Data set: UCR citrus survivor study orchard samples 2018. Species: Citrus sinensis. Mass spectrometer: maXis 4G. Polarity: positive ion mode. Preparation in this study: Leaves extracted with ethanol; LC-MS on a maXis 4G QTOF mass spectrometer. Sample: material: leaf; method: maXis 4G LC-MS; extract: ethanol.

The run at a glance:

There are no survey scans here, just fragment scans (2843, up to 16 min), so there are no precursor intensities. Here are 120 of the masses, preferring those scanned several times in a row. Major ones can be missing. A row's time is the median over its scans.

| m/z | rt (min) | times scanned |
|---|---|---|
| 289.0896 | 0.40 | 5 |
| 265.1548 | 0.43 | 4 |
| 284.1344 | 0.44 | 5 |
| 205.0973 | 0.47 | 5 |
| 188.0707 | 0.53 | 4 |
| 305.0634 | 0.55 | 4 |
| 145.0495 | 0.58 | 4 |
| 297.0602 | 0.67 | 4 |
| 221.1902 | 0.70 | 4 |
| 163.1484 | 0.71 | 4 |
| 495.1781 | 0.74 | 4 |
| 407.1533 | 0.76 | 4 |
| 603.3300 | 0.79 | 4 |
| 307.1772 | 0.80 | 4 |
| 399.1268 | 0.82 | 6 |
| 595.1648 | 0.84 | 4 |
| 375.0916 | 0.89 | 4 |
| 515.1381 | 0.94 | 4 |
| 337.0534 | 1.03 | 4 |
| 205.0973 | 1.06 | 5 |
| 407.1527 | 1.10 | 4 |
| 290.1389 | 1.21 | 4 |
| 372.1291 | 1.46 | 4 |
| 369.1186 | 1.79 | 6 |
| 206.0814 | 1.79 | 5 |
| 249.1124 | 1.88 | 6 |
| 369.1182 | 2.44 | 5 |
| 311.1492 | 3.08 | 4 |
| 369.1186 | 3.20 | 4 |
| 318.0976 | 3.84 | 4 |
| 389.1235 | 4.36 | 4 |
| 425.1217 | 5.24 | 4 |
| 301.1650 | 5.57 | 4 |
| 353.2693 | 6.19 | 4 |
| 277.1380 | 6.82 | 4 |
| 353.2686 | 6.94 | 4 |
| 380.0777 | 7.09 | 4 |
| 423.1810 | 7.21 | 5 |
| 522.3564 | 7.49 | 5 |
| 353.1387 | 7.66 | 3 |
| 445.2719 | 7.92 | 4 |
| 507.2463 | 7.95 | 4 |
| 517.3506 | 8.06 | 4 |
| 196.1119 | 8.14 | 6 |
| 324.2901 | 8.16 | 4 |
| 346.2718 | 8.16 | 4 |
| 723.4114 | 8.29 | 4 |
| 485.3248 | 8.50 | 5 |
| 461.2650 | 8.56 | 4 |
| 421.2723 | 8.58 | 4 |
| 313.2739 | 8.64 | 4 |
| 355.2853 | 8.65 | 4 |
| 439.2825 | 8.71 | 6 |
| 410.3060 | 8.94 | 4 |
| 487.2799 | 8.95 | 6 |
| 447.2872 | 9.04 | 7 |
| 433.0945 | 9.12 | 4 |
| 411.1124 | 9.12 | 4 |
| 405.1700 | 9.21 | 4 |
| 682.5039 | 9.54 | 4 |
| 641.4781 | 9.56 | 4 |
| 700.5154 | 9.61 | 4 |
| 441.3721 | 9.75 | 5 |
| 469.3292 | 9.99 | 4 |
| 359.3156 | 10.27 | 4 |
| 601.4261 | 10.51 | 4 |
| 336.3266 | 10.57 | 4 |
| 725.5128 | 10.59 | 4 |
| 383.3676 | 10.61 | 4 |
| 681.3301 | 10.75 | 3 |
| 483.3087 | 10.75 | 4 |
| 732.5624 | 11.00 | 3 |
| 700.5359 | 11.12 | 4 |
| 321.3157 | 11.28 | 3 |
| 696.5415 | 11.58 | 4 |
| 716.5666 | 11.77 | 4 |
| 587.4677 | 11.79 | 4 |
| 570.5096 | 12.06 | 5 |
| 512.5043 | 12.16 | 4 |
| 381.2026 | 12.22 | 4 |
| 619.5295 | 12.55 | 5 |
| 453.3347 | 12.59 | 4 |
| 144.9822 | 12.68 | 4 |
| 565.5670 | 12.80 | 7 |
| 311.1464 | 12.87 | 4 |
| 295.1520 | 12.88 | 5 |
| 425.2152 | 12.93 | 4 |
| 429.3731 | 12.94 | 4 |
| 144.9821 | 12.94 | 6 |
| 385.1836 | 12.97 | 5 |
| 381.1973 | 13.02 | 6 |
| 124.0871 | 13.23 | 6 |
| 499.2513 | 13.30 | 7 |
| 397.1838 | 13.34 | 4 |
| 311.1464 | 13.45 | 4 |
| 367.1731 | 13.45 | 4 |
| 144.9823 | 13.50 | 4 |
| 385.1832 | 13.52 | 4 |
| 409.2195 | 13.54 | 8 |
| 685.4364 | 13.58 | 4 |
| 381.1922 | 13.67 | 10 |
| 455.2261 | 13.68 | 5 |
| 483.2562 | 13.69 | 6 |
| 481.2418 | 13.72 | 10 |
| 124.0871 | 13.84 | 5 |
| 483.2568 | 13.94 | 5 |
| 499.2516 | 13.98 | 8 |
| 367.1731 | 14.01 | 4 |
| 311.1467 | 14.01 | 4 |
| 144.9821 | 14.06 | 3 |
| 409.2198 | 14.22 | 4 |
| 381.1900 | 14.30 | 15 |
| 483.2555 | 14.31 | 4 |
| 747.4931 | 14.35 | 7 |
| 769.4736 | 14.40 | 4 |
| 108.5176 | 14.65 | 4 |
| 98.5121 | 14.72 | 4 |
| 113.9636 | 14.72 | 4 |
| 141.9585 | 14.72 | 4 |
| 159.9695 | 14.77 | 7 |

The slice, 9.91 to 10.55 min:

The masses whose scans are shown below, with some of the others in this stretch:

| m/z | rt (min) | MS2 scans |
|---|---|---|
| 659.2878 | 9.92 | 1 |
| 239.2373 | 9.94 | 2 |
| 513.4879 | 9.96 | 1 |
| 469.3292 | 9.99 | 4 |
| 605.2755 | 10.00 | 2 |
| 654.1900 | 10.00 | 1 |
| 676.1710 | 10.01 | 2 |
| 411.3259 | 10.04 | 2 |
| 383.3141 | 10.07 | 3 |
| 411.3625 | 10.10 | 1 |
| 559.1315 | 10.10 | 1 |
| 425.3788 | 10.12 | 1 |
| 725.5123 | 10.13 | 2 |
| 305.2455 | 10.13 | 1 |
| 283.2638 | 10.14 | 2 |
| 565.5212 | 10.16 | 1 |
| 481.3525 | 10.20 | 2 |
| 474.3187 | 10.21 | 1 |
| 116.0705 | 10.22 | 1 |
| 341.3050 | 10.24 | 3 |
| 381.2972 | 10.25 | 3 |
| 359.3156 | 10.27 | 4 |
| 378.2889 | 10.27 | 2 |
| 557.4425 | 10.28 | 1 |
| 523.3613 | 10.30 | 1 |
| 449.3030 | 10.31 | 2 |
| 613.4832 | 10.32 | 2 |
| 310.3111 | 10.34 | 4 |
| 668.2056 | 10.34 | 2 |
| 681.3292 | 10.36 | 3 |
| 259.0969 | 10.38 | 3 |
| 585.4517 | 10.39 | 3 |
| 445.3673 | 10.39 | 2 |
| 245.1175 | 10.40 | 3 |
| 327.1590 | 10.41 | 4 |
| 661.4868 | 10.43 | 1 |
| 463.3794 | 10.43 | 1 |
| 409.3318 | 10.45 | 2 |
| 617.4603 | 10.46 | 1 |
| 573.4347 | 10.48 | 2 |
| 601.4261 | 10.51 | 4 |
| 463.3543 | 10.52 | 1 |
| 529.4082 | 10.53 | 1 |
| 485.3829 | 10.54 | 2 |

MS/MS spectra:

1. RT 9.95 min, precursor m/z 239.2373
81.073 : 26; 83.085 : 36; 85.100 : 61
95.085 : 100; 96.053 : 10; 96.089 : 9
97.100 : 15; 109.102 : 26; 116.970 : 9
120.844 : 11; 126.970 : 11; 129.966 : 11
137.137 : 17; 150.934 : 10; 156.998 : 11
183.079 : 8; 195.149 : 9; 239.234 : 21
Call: Ion C16H31O+, likely [M+H-H2O]+ of C16H32O2; structure open. Class: Fatty Acyls. This scan alone may not settle the call.
Structure candidates for C16H32O2 [M+H-H2O]+, most likely first: Palmitic acid, CCCCCCCCCCCCCCCC(=O)O, p=42%; 2,3-dimethyltetradecanoic acid, CCCCCCCCCCCC(C)C(C)C(=O)O, p=3%; something else, p=55%
Fragment ions: 83.085 C6H11+; 85.100 C6H13+; 95.085 C7H11+; 109.102 C8H13+; 239.234 C16H31O+ precursor

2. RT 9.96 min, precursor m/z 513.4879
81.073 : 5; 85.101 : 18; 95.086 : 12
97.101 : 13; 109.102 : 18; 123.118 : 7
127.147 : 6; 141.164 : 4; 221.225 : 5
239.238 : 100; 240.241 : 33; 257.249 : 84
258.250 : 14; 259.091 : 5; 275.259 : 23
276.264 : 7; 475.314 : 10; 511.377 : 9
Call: Elutes with scan 1, and the two masses fit one molecule, C16H32O2, as [M+H-H2O]+ there and [2M+H]+ here. So this ion is probably C32H65O4+.

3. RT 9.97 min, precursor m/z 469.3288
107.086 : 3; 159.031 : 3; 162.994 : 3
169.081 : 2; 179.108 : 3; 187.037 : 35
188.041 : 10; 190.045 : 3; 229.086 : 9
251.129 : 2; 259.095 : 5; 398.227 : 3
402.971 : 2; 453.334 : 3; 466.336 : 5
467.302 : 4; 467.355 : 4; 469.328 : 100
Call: Best ion formula, uncertain: C28H46NaO4+.
Fragment ions: 107.086 C8H11+; 187.037 C9H8NaO3+; 259.095 C13H16NaO4+; 469.328 C28H46NaO4+ precursor

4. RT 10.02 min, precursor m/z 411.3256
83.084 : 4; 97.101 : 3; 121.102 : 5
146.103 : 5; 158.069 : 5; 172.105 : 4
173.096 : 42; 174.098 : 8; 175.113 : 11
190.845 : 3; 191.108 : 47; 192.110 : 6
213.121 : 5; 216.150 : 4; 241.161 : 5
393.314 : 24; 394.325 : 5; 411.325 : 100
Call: Composition C28H43O2+; not identified further.

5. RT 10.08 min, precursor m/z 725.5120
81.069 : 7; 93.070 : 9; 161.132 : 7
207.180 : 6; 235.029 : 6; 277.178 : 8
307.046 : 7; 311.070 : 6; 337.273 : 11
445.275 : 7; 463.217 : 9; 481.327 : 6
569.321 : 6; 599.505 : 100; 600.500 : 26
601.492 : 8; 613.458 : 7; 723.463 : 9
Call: Ion C41H74O8P+, likely [M+H]+ of C41H73O8P; structure open.
Structure candidates for C41H73O8P [M+H]+, most likely first: CCCCCC=CCC=CCCCCCCCC(=O)OCC(COP(=O)(O)OCC)OC(=O)CCCCCCCC=CCC=CCCCCC, p=18%; CCCCC=CCC=CCCCCCCCC(=O)OCC(COP(=O)(O)OCC)OC(=O)CCCCCCCC=CCC=CCCCCCC, p=9%; CCCC=CCC=CCCCCCCCC(=O)OCC(COP(=O)(O)OCC)OC(=O)CCCCCCCCCC=CCC=CCCCCC, p=6%; CCCCC=CCCCCCCCC(=O)OCC(COP(=O)(O)OCC)OC(=O)CCCCCCCCC=CCC=CCC=CCCCCC, p=6%; CCC=CCC=CCC=CCCCCCCCCCC(=O)OC(COC(=O)CCCCCCCC=CCCCCCC)COP(=O)(O)OCC, p=6%; something else, p=55%
Fragment ions: 81.069 C6H9+; 93.070 C7H9+; 161.132 C12H17+; 337.273 C21H37O3+; 481.327 C24H50O7P+; 569.321 C30H50O8P+; 599.505 C39H67O4+; 613.458 C35H66O6P+

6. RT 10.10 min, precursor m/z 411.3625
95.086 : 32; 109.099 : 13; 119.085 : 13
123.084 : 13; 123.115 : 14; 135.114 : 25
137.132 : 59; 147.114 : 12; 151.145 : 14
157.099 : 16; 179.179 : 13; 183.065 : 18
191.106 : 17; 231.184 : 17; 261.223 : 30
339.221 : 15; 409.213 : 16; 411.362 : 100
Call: Best ion formula, uncertain: C29H47O+.

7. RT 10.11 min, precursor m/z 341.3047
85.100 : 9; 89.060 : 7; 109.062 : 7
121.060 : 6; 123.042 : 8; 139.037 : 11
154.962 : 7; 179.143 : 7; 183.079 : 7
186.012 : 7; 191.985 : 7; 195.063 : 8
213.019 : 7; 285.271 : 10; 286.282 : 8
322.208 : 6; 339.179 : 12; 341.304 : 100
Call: Best ion formula, uncertain: C21H41O3+. This scan alone may not settle the call.

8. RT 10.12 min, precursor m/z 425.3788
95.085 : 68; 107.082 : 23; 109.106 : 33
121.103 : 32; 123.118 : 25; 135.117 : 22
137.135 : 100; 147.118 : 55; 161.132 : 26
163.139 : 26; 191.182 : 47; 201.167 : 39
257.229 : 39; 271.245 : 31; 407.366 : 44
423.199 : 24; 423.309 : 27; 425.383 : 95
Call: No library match. No confident formula. Small ions: 161.132 C12H17+, 135.117 C10H15+, 107.082 C3H11N2O2+.

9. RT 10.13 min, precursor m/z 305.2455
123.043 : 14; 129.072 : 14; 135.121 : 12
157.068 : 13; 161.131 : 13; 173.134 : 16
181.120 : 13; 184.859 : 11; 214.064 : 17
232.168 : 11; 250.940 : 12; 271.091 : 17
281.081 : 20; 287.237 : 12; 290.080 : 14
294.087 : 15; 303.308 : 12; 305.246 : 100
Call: Composition C18H34NaO2+; not identified further. This ion alone may not settle the call. Some main peaks are unassigned, so the spectrum may be mixed.

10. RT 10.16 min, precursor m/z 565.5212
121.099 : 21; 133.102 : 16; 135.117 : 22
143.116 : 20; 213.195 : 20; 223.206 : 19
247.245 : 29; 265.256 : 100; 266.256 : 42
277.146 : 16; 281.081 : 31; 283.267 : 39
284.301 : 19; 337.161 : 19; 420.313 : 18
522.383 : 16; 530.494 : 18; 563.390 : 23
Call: Composition C36H69O4+; not identified further. This scan alone may not settle the call. Some main peaks are unassigned, so the spectrum may be mixed.

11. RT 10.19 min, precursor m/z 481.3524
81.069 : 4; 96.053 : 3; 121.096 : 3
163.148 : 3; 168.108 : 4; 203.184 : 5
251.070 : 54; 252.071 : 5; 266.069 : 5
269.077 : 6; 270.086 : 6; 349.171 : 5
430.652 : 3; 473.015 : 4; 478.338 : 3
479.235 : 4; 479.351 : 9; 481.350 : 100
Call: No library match. No confident formula. Small ions: 163.148 C12H19+, 81.069 C6H9+.

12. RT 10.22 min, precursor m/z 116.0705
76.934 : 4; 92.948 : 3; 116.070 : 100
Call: Best ion formula, uncertain: C5H10NO2+.

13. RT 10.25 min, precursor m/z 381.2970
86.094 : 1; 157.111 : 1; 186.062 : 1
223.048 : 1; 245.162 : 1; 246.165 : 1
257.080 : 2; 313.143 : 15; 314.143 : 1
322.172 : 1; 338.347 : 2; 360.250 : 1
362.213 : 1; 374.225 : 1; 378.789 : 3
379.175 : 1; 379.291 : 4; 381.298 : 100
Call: Composition C21H42NaO4+; not identified further. This ion alone may not settle the call.

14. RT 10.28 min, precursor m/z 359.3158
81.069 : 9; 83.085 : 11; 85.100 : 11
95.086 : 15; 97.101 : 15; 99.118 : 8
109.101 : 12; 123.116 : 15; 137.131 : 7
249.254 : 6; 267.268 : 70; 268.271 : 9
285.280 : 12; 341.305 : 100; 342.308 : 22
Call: [M+H]+ of C21H42O4. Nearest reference: MG 18:0; the fit is partial. The spectrum gives chain length, not branching or attachment site.
Fragment ions: 81.069 C6H9+; 83.085 C6H11+; 85.100 C6H13+; 95.086 C7H11+; 97.101 C7H13+; 109.101 C8H13+; 123.116 C9H15+; 267.268 C18H35O+ (C3H8O3 lost); 285.280 C18H37O2+ (C3H6O2 lost); 341.305 C21H41O3+ (H2O lost)

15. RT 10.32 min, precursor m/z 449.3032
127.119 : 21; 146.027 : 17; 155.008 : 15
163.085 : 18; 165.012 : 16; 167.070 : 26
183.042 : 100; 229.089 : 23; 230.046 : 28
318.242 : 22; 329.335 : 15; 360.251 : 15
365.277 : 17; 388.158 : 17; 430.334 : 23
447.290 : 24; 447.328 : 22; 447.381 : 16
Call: Best ion formula, uncertain: C23H46O6P+.

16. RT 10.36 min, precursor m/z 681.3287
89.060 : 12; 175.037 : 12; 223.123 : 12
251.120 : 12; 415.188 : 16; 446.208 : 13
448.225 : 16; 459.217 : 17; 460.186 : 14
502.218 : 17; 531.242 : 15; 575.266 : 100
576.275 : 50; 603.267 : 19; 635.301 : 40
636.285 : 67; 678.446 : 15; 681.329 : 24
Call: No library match. No confident formula. Small ions: 89.060 C4H9O2+.

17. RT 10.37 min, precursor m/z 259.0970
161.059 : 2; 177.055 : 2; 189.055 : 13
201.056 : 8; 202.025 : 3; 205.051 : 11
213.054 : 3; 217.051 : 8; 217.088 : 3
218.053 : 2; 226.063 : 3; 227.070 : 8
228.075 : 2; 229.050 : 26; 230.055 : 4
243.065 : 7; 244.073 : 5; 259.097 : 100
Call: Ion C15H15O4+, likely [M+H]+ of C15H14O4; structure open.
Structure candidates for C15H14O4 [M+H]+, most likely first: Xanthoxyletin, COc1c2c(cc3oc(=O)ccc13)OC(C)(C)C=C2, p=24%; 5-Methoxyseselin, COc1cc2c(c3oc(=O)ccc13)C=CC(C)(C)O2, p=7%; something else, p=69%
Fragment ions: 161.059 C10H9O2+ (C5H6O2 lost); 177.055 C10H9O3+ (C5H6O lost); 189.055 C11H9O3+ (C4H6O lost); 202.025 C11H6O4+•; 213.054 C13H9O3+ (C2H6O lost); 226.063 C14H10O3+•; 227.070 C14H11O3+ (CH4O lost); 229.050 C13H9O4+ (C2H6 lost); 243.065 C14H11O4+ (CH4 lost); 244.073 C14H12O4+•; 259.097 C15H15O4+ precursor

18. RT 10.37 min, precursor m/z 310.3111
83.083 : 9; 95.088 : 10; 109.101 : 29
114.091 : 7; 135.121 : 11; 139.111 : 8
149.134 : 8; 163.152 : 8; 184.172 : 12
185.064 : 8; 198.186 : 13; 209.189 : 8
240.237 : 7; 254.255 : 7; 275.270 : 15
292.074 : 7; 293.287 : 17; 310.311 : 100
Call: Tentatively the lipid FA 20:1 amide (C20H39NO, [M+H]+).

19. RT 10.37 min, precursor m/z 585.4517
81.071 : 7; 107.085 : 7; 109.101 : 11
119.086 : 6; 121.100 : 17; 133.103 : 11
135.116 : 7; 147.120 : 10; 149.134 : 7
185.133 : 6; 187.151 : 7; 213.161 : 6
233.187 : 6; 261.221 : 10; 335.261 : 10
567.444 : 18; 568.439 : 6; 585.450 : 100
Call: Best ion formula, uncertain: C37H61O5+.

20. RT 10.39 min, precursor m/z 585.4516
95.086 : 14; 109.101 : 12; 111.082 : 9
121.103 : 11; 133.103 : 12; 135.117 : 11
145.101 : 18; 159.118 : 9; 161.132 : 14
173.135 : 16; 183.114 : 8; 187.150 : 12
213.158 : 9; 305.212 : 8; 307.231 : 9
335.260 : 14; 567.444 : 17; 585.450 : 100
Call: Best ion formula, uncertain: C37H61O5+.

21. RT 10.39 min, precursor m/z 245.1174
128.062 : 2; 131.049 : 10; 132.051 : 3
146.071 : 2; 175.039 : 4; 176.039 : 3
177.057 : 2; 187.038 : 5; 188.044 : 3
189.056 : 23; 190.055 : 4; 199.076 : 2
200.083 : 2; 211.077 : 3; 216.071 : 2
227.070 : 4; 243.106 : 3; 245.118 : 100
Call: [M+H]+ of C15H16O3; a weak lead is Osthole, COc1ccc2ccc(=O)oc2c1CC=C(C)C or something close to it. Class: Coumarins and derivatives.
Structure candidates for C15H16O3 [M+H]+, most likely first: Osthole, COc1ccc2ccc(=O)oc2c1CC=C(C)C, p=34%; something else, p=66%
Fragment ions: 128.062 C10H8+•; 131.049 C9H7O+; 175.039 C10H7O3+ (C5H10 lost); 187.038 C11H7O3+ (C4H10 lost); 189.056 C11H9O3+ (C4H8 lost); 199.076 C13H11O2+ (C2H6O lost); 245.118 C15H17O3+ precursor

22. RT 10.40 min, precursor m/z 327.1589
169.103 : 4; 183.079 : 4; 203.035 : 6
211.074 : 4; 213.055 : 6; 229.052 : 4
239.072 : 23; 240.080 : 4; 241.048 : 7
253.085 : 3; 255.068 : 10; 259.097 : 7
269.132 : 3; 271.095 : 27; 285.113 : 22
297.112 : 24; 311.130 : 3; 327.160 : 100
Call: Composition C20H23O4+; not identified further. This scan alone may not settle the call.

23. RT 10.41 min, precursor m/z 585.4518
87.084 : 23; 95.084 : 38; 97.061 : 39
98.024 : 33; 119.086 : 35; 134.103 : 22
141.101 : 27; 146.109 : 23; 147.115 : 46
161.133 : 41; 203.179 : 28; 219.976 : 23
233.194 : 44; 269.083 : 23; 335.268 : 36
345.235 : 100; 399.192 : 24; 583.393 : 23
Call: Best ion formula, uncertain: C37H61O5+. This scan alone may not settle the call. Some main peaks are unassigned, so the spectrum may be mixed.

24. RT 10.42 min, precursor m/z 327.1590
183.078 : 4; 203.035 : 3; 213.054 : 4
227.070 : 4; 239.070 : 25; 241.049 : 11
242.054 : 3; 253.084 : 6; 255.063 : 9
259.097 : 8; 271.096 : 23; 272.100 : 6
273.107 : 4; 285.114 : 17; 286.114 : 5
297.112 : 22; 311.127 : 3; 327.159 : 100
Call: Ion C20H23O4+, likely [M+H]+ of C20H22O4; structure open. This scan alone may not settle the call.
Structure candidates for C20H22O4 [M+H]+, most likely first: Dentatin, C=CC(C)(C)c1c2c(c(OC)c3ccc(=O)oc13)C=CC(C)(C)O2, p=28%; C=CCc1cc(O)c(O)c(-c2cc(CC=C)cc(OC)c2OC)c1, p=9%; Dehydrodieugenol, C=CCc1cc(OC)c(O)c(-c2cc(CC=C)cc(OC)c2O)c1, p=7%; something else, p=56%
Fragment ions: 213.054 C13H9O3+; 227.070 C14H11O3+; 239.070 C15H11O3+ (C5H12O lost); 241.049 C14H9O4+ (C6H14 lost); 259.097 C15H15O4+ (C5H8 lost); 271.096 C16H15O4+ (C4H8 lost); 297.112 C18H17O4+ (C2H6 lost); 311.127 C19H19O4+ (CH4 lost); 327.159 C20H23O4+ precursor

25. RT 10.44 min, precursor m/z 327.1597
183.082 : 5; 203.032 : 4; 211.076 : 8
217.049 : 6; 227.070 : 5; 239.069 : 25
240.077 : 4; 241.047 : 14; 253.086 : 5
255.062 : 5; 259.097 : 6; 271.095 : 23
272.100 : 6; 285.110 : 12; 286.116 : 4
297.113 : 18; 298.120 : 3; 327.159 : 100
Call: Composition C20H23O4+; not identified further. This scan alone may not settle the call.

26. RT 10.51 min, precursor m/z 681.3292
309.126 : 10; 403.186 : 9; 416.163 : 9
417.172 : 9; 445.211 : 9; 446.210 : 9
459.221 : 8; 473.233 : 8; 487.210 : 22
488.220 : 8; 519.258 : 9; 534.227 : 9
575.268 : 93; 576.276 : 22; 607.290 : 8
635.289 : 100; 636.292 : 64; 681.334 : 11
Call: Best ion formula, uncertain: C39H45N4O7+.
Fragment ions: 309.126 C23H17O+; 403.186 C21H27N2O6+; 445.211 C27H29N2O4+; 519.258 C29H35N4O5+; 534.227 C34H32NO5+; 575.268 C35H35N4O4+; 576.276 C37H38NO5+; 607.290 C36H39N4O5+ (C3H6O2 lost); 635.289 C37H39N4O6+ (C2H6O lost); 636.292 C37H40N4O6+•; 681.334 C39H45N4O7+ precursor

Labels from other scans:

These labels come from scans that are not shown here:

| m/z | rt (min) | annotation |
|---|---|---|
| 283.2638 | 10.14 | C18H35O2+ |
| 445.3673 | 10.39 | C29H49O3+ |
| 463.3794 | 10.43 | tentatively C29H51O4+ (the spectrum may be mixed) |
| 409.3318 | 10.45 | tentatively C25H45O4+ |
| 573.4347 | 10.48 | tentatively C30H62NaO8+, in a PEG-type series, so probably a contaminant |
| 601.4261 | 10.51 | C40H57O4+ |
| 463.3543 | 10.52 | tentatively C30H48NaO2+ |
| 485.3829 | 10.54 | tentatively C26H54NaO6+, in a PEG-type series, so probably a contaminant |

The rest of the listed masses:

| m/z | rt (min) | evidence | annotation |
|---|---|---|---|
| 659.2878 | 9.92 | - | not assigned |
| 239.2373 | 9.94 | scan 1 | probably C16H32O2 [M+H-H2O]+ |
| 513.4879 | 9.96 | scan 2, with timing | probably [2M+H]+ of the molecule that gives 239.2373 (C16H32O2) |
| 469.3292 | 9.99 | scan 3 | tentatively C28H46NaO4+ |
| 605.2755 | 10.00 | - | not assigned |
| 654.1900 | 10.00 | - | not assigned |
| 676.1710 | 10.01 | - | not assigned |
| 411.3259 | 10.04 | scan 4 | probably C28H43O2+ |
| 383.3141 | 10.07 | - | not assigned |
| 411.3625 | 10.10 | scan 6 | tentatively C29H47O+ |
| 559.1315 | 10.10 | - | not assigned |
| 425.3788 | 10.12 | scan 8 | not assigned |
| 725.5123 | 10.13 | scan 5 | probably C41H73O8P [M+H]+ |
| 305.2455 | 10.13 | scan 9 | probably C18H34NaO2+ (the spectrum may be mixed) |
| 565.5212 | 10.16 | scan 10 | probably C36H69O4+ (the spectrum may be mixed) |
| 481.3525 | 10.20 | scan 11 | not assigned |
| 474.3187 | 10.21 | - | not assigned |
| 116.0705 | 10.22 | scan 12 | tentatively C5H10NO2+ |
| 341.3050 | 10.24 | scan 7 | tentatively C21H41O3+ |
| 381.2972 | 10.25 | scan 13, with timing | probably [M+Na]+ of the molecule that gives 359.3156 (tentatively MG 18:0 or an isomer) |
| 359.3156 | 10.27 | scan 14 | tentatively MG 18:0 or an isomer, C21H42O4 [M+H]+ |
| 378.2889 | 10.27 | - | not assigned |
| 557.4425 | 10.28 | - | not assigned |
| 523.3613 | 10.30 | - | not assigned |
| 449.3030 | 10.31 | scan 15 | tentatively C23H46O6P+ |
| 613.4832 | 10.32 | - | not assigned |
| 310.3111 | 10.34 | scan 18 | tentatively FA 20:1 amide, C20H39NO [M+H]+ |
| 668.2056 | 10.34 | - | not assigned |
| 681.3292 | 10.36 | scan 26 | tentatively C39H45N4O7+ |
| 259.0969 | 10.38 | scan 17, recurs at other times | probably C15H14O4 [M+H]+ (perhaps background, or a peak's tail) |
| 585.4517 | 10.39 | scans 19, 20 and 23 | tentatively C37H61O5+ |
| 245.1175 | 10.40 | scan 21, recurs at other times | tentatively Osthole or an isomer, C15H16O3 [M+H]+ (perhaps background, or a peak's tail) |
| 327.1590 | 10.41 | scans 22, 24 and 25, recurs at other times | probably C20H22O4 [M+H]+ (perhaps background, or a peak's tail) |
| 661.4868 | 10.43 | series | probably an ethoxylated polymer, one of a series with steps of C2H4O |
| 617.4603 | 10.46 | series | probably an ethoxylated polymer, one of a series with steps of C2H4O |
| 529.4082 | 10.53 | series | probably an ethoxylated polymer, one of a series with steps of C2H4O |

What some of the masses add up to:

- At 9.94 min, 2 masses probably come from one molecule, C16H32O2: 239.2373 [M+H-H2O]+ and 513.4879 [2M+H]+.
- At 10.27 min, 2 masses probably come from one molecule, tentatively MG 18:0 or an isomer (C21H42O4): 359.3156 [M+H]+ and 381.2972 [M+Na]+.